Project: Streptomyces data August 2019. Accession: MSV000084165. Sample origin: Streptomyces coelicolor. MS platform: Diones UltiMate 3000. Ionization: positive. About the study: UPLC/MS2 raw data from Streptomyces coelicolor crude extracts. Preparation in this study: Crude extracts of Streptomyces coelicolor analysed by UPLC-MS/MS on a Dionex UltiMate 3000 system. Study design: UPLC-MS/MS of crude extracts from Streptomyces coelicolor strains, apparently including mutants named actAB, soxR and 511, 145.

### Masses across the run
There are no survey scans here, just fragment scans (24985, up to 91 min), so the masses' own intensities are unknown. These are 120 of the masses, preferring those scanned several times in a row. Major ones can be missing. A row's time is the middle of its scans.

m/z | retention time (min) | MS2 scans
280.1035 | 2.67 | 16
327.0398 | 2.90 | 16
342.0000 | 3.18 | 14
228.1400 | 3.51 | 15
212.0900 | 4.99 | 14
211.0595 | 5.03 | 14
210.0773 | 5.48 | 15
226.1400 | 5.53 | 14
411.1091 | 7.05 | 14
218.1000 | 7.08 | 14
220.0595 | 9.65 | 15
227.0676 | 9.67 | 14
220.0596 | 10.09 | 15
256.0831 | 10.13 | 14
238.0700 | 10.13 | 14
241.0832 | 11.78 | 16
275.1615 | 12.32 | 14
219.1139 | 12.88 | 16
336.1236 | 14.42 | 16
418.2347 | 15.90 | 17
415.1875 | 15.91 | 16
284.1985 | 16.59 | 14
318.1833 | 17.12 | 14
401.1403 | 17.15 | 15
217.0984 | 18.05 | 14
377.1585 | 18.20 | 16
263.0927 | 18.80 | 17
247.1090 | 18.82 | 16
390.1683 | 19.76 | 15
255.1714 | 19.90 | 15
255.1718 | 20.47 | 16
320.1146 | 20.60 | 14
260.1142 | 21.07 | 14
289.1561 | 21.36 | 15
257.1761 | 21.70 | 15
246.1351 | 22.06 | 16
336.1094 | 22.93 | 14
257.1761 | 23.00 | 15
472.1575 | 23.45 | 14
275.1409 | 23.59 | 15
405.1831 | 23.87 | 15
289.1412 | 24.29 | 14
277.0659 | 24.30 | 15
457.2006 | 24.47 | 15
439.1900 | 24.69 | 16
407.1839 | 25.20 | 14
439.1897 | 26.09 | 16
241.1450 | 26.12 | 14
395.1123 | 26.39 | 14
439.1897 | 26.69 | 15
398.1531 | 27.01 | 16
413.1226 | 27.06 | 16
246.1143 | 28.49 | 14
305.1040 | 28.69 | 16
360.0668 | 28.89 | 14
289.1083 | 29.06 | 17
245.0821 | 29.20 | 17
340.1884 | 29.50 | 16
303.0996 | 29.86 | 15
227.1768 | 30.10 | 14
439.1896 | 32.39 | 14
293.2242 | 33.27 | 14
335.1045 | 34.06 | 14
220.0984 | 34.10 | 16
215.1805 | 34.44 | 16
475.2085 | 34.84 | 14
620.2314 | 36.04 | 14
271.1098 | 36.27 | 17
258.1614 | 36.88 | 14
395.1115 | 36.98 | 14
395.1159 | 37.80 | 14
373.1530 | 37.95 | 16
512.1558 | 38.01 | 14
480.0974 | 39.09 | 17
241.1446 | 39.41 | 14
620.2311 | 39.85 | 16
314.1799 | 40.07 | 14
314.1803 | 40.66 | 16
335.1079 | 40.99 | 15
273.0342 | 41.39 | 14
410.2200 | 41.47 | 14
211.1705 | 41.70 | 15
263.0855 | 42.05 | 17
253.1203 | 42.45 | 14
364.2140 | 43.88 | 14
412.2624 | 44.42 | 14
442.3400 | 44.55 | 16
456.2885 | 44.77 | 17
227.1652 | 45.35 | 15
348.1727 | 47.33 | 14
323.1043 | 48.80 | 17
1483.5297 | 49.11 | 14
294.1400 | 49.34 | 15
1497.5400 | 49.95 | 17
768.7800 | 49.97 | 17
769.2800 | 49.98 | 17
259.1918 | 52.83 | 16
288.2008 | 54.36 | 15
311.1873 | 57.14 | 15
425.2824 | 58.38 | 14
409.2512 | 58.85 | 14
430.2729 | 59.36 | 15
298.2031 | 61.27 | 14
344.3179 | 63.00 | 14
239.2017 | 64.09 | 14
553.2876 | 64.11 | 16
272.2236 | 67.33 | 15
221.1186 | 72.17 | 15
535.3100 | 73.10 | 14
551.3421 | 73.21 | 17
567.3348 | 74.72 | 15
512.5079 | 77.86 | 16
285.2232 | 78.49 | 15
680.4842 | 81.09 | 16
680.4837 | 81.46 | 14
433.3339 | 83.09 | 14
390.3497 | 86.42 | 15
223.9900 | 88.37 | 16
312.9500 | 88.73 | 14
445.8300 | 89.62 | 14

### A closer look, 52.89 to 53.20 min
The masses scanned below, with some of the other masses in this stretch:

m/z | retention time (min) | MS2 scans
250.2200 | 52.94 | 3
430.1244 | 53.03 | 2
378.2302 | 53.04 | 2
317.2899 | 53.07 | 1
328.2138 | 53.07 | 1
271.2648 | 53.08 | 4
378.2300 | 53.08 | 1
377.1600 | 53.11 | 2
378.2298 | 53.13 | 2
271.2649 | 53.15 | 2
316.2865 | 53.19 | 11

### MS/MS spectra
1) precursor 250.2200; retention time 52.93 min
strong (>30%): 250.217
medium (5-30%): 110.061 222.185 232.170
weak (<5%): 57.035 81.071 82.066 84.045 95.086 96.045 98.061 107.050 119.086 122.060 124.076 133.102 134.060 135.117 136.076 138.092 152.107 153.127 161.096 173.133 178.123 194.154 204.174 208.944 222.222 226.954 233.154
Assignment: Tentative composition C16H28NO+. Estimated probability 0.72.
Fragment ions:
57.035 C3H5O+
81.071 C6H9+
82.066 C5H8N+
84.045 C4H6NO+
95.086 C7H11+
96.045 C5H6NO+
98.061 C5H8NO+
110.061 C6H8NO+
119.086 C9H11+
124.076 C7H10NO+
133.102 C10H13+
136.076 C8H10NO+
138.092 C8H12NO+
152.107 C9H14NO+ loss of C7H14
153.127 C10H17O+ loss of C6H11N
178.123 C11H16NO+ loss of C5H12
194.154 C12H20NO+ loss of C4H8
222.185 C14H24NO+ loss of C2H4
222.222 C15H28N+ loss of CO
250.217 C16H28NO+ (precursor)

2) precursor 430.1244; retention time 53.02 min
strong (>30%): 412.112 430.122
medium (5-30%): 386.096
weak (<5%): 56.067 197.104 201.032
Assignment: Precursor loses H2O to 412.112. No formula scored well. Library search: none.

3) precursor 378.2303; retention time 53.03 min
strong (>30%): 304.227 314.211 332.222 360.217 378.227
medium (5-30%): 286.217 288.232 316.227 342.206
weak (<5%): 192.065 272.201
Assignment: Ion C21H32NO5+, likely [M+H]+ of C21H31NO5; structure open. Estimated probability 0.89.
Fragment ions:
286.217 C19H28NO+ loss of C2H4O4
288.232 C19H30NO+ loss of C2H2O4
304.227 C19H30NO2+ loss of C2H2O3
314.211 C20H28NO2+ loss of CH2O2 + H2O
316.227 C20H30NO2+ loss of CH2O3
332.222 C20H30NO3+ loss of CH2O2
342.206 C21H28NO3+ loss of 2 H2O
360.217 C21H30NO4+ loss of H2O
378.227 C21H32NO5+ (precursor)

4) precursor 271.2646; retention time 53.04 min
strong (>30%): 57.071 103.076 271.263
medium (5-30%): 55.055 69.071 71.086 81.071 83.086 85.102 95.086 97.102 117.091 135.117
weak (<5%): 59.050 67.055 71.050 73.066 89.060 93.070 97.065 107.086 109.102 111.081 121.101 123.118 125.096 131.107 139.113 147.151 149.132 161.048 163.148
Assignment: Ion C17H35O2+, likely [M+H]+ of C17H34O2; structure open. Estimated probability 0.99. Class: Fatty Acyls.
Fragment ions:
55.055 C4H7+
57.071 C4H9+
59.050 C3H7O+
67.055 C5H7+
69.071 C5H9+
71.050 C4H7O+
71.086 C5H11+
73.066 C4H9O+
81.071 C6H9+
83.086 C6H11+
85.102 C6H13+
93.070 C7H9+
95.086 C7H11+
97.065 C6H9O+
97.102 C7H13+
103.076 C5H11O2+
107.086 C8H11+
111.081 C7H11O+
117.091 C6H13O2+
121.101 C9H13+
125.096 C8H13O+
131.107 C7H15O2+
135.117 C10H15+
139.113 C9H15O+
271.263 C17H35O2+ (precursor)
Chance of each structure for C17H34O2 [M+H]+:
Methyl hexadecanoate, CCCCCCCCCCCCCCCC(=O)OC, p=38%
none of these, p=62%

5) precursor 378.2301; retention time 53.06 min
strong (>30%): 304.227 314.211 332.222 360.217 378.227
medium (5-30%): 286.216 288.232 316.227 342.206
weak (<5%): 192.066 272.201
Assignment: Ion C21H32NO5+, likely [M+H]+ of C21H31NO5; structure open. Estimated probability 0.89.
Fragment ions:
286.216 C19H28NO+ loss of C2H4O4
288.232 C19H30NO+ loss of C2H2O4
304.227 C19H30NO2+ loss of C2H2O3
314.211 C20H28NO2+ loss of CH2O2 + H2O
316.227 C20H30NO2+ loss of CH2O3
332.222 C20H30NO3+ loss of CH2O2
342.206 C21H28NO3+ loss of 2 H2O
360.217 C21H30NO4+ loss of H2O
378.227 C21H32NO5+ (precursor)

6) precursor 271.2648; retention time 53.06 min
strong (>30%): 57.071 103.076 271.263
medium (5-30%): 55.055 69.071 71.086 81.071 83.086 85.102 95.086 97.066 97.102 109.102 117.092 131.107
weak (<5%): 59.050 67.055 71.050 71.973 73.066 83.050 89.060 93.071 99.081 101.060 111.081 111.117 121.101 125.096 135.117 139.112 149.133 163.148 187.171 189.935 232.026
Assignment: Ion C17H35O2+, likely [M+H]+ of C17H34O2; structure open. Estimated probability 0.99. Class: Fatty Acyls.
Fragment ions:
55.055 C4H7+
57.071 C4H9+
59.050 C3H7O+
67.055 C5H7+
69.071 C5H9+
71.050 C4H7O+
71.086 C5H11+
73.066 C4H9O+
81.071 C6H9+
83.050 C5H7O+
83.086 C6H11+
85.102 C6H13+
93.071 C7H9+
95.086 C7H11+
97.066 C6H9O+
97.102 C7H13+
99.081 C6H11O+
101.060 C5H9O2+
103.076 C5H11O2+
109.102 C8H13+
111.081 C7H11O+
111.117 C8H15+
117.092 C6H13O2+
121.101 C9H13+
125.096 C8H13O+
131.107 C7H15O2+
135.117 C10H15+
139.112 C9H15O+
149.133 C11H17+
271.263 C17H35O2+ (precursor)
Chance of each structure for C17H34O2 [M+H]+:
Methyl hexadecanoate, CCCCCCCCCCCCCCCC(=O)OC, p=38%
none of these, p=62%

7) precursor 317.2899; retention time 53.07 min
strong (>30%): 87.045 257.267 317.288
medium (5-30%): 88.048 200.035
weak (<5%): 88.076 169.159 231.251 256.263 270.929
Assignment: Composition C18H38NO3+; not identified further. The selected precursor is its M+1 isotope peak.

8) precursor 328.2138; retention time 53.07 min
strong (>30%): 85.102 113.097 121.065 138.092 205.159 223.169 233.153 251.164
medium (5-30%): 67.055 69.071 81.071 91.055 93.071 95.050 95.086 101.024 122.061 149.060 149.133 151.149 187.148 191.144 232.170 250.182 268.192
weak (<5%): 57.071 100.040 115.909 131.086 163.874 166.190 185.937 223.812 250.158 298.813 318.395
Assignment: Composition C17H30NO5+; not identified further. Estimated probability 0.97.
Fragment ions:
67.055 C5H7+
69.071 C5H9+
81.071 C6H9+
85.102 C6H13+
91.055 C7H7+
93.071 C7H9+
95.050 C6H7O+
95.086 C7H11+
100.040 C4H6NO2+
101.024 C4H5O3+
113.097 C7H13O+
121.065 C8H9O+
122.061 C7H8NO+
131.086 C10H11+
138.092 C8H12NO+
149.060 C9H9O2+
149.133 C11H17+
151.149 C11H19+
187.148 C14H19+
191.144 C13H19O+
205.159 C14H21O+
223.169 C14H23O2+
232.170 C15H22NO+
233.153 C15H21O2+
250.182 C15H24NO2+ loss of C2H6O3
251.164 C15H23O3+ loss of C2H7NO2
268.192 C15H26NO3+ loss of C2H4O2

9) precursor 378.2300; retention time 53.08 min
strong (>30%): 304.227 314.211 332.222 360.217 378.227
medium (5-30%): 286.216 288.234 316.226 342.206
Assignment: Ion C21H32NO5+, likely [M+H]+ of C21H31NO5; structure open. Estimated probability 0.89.
Fragment ions:
286.216 C19H28NO+ loss of C2H4O4
288.234 C19H30NO+ loss of C2H2O4
304.227 C19H30NO2+ loss of C2H2O3
314.211 C20H28NO2+ loss of CH2O2 + H2O
316.226 C20H30NO2+ loss of CH2O3
332.222 C20H30NO3+ loss of CH2O2
342.206 C21H28NO3+ loss of 2 H2O
360.217 C21H30NO4+ loss of H2O
378.227 C21H32NO5+ (precursor)

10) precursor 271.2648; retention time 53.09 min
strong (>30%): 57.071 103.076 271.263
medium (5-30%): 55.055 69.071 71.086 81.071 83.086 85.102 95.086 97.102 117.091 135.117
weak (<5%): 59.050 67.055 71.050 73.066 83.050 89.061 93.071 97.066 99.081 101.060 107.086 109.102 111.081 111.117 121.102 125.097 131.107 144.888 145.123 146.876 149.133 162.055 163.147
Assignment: Ion C17H35O2+, likely [M+H]+ of C17H34O2; structure open. Estimated probability 0.99. Class: Fatty Acyls.
Fragment ions:
55.055 C4H7+
57.071 C4H9+
67.055 C5H7+
69.071 C5H9+
71.050 C4H7O+
71.086 C5H11+
73.066 C4H9O+
81.071 C6H9+
83.050 C5H7O+
83.086 C6H11+
85.102 C6H13+
93.071 C7H9+
95.086 C7H11+
97.066 C6H9O+
97.102 C7H13+
99.081 C6H11O+
101.060 C5H9O2+
103.076 C5H11O2+
107.086 C8H11+
109.102 C8H13+
111.081 C7H11O+
111.117 C8H15+
117.091 C6H13O2+
121.102 C9H13+
125.097 C8H13O+
131.107 C7H15O2+
135.117 C10H15+
145.123 C8H17O2+
149.133 C11H17+
271.263 C17H35O2+ (precursor)
Chance of each structure for C17H34O2 [M+H]+:
Methyl hexadecanoate, CCCCCCCCCCCCCCCC(=O)OC, p=38%
none of these, p=62%

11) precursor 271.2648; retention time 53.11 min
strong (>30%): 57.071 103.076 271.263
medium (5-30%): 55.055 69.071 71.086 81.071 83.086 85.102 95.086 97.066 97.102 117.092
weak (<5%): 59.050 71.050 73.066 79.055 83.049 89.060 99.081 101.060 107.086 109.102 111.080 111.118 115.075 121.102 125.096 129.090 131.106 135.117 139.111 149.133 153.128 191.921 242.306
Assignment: Ion C17H35O2+, likely [M+H]+ of C17H34O2; structure open. Estimated probability 0.99. Class: Fatty Acyls.
Fragment ions:
55.055 C4H7+
57.071 C4H9+
59.050 C3H7O+
69.071 C5H9+
71.050 C4H7O+
71.086 C5H11+
73.066 C4H9O+
81.071 C6H9+
83.049 C5H7O+
83.086 C6H11+
85.102 C6H13+
95.086 C7H11+
97.066 C6H9O+
97.102 C7H13+
103.076 C5H11O2+
107.086 C8H11+
109.102 C8H13+
111.080 C7H11O+
111.118 C8H15+
117.092 C6H13O2+
121.102 C9H13+
125.096 C8H13O+
131.106 C7H15O2+
135.117 C10H15+
139.111 C9H15O+
149.133 C11H17+
271.263 C17H35O2+ (precursor)
Chance of each structure for C17H34O2 [M+H]+:
Methyl hexadecanoate, CCCCCCCCCCCCCCCC(=O)OC, p=38%
none of these, p=62%

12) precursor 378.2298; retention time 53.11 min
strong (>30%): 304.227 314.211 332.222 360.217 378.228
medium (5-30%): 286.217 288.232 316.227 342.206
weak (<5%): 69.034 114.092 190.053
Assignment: Ion C21H32NO5+, likely [M+H]+ of C21H31NO5; structure open. Estimated probability 0.89.
Fragment ions:
286.217 C19H28NO+ loss of C2H4O4
288.232 C19H30NO+ loss of C2H2O4
304.227 C19H30NO2+ loss of C2H2O3
314.211 C20H28NO2+ loss of CH2O2 + H2O
316.227 C20H30NO2+ loss of CH2O3
332.222 C20H30NO3+ loss of CH2O2
342.206 C21H28NO3+ loss of 2 H2O
360.217 C21H30NO4+ loss of H2O
378.228 C21H32NO5+ (precursor)

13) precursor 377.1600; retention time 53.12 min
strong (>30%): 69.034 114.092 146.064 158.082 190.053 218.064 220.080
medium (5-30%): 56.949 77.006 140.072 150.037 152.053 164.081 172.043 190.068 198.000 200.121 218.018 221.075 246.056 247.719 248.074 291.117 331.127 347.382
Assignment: Small ions: 140.072 C7H10NO2+, 114.092 C6H12NO+, 69.034 C4H5O+. No formula scored well. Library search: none.

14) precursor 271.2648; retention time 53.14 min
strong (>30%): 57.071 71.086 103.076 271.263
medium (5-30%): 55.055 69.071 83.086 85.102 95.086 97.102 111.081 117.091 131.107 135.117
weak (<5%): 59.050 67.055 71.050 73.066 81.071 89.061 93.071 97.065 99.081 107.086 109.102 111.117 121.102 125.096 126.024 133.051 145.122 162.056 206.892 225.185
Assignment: Ion C17H35O2+, likely [M+H]+ of C17H34O2; structure open. Estimated probability 0.98. Class: Fatty Acyls.
Fragment ions:
55.055 C4H7+
57.071 C4H9+
67.055 C5H7+
69.071 C5H9+
71.050 C4H7O+
71.086 C5H11+
73.066 C4H9O+
81.071 C6H9+
83.086 C6H11+
85.102 C6H13+
93.071 C7H9+
95.086 C7H11+
97.065 C6H9O+
97.102 C7H13+
99.081 C6H11O+
103.076 C5H11O2+
107.086 C8H11+
109.102 C8H13+
111.081 C7H11O+
111.117 C8H15+
117.091 C6H13O2+
121.102 C9H13+
125.096 C8H13O+
131.107 C7H15O2+
135.117 C10H15+
271.263 C17H35O2+ (precursor)
Chance of each structure for C17H34O2 [M+H]+:
Methyl hexadecanoate, CCCCCCCCCCCCCCCC(=O)OC, p=38%
none of these, p=62%

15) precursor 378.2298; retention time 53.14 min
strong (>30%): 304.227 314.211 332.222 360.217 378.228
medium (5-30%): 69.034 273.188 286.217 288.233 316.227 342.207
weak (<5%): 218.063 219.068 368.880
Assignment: Ion C21H32NO5+, likely [M+H]+ of C21H31NO5; structure open. Estimated probability 0.89.
Fragment ions:
69.034 C4H5O+
286.217 C19H28NO+ loss of C2H4O4
288.233 C19H30NO+ loss of C2H2O4
304.227 C19H30NO2+ loss of C2H2O3
314.211 C20H28NO2+ loss of CH2O2 + H2O
316.227 C20H30NO2+ loss of CH2O3
332.222 C20H30NO3+ loss of CH2O2
342.207 C21H28NO3+ loss of 2 H2O
360.217 C21H30NO4+ loss of H2O
378.228 C21H32NO5+ (precursor)

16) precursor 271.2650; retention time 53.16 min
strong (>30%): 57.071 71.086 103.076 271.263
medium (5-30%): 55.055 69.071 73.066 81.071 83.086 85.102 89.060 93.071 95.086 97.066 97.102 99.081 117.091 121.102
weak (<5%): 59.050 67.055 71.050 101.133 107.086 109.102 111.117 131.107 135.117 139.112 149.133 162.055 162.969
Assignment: Ion C17H35O2+, likely [M+H]+ of C17H34O2; structure open. Estimated probability 0.98. Class: Fatty Acyls.
Fragment ions:
55.055 C4H7+
57.071 C4H9+
59.050 C3H7O+
67.055 C5H7+
69.071 C5H9+
71.050 C4H7O+
71.086 C5H11+
73.066 C4H9O+
81.071 C6H9+
83.086 C6H11+
85.102 C6H13+
93.071 C7H9+
95.086 C7H11+
97.066 C6H9O+
97.102 C7H13+
99.081 C6H11O+
103.076 C5H11O2+
107.086 C8H11+
109.102 C8H13+
111.117 C8H15+
117.091 C6H13O2+
121.102 C9H13+
131.107 C7H15O2+
135.117 C10H15+
139.112 C9H15O+
149.133 C11H17+
271.263 C17H35O2+ (precursor)
Chance of each structure for C17H34O2 [M+H]+:
Methyl hexadecanoate, CCCCCCCCCCCCCCCC(=O)OC, p=38%
none of these, p=62%

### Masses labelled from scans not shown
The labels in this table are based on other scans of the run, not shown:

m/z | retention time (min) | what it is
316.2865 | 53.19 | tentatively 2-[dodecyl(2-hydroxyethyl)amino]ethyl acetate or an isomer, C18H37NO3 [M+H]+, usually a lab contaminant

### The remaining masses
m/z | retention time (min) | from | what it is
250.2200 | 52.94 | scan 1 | tentatively C16H28NO+
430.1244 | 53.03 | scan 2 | unassigned
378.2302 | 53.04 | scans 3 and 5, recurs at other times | probably C21H31NO5 [M+H]+ (perhaps background, or a peak's tail)
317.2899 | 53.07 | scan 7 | perhaps an isotope peak of C18H38NO3+
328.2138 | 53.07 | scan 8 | C17H30NO5+
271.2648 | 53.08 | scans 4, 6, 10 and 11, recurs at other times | probably C17H34O2 [M+H]+ (perhaps background, or a peak's tail)
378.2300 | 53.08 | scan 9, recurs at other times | probably C21H31NO5 [M+H]+ (perhaps background, or a peak's tail)
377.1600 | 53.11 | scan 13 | unassigned
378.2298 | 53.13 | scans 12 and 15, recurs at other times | probably C21H31NO5 [M+H]+ (perhaps background, or a peak's tail)
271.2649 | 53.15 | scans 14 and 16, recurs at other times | probably C17H34O2 [M+H]+ (perhaps background, or a peak's tail)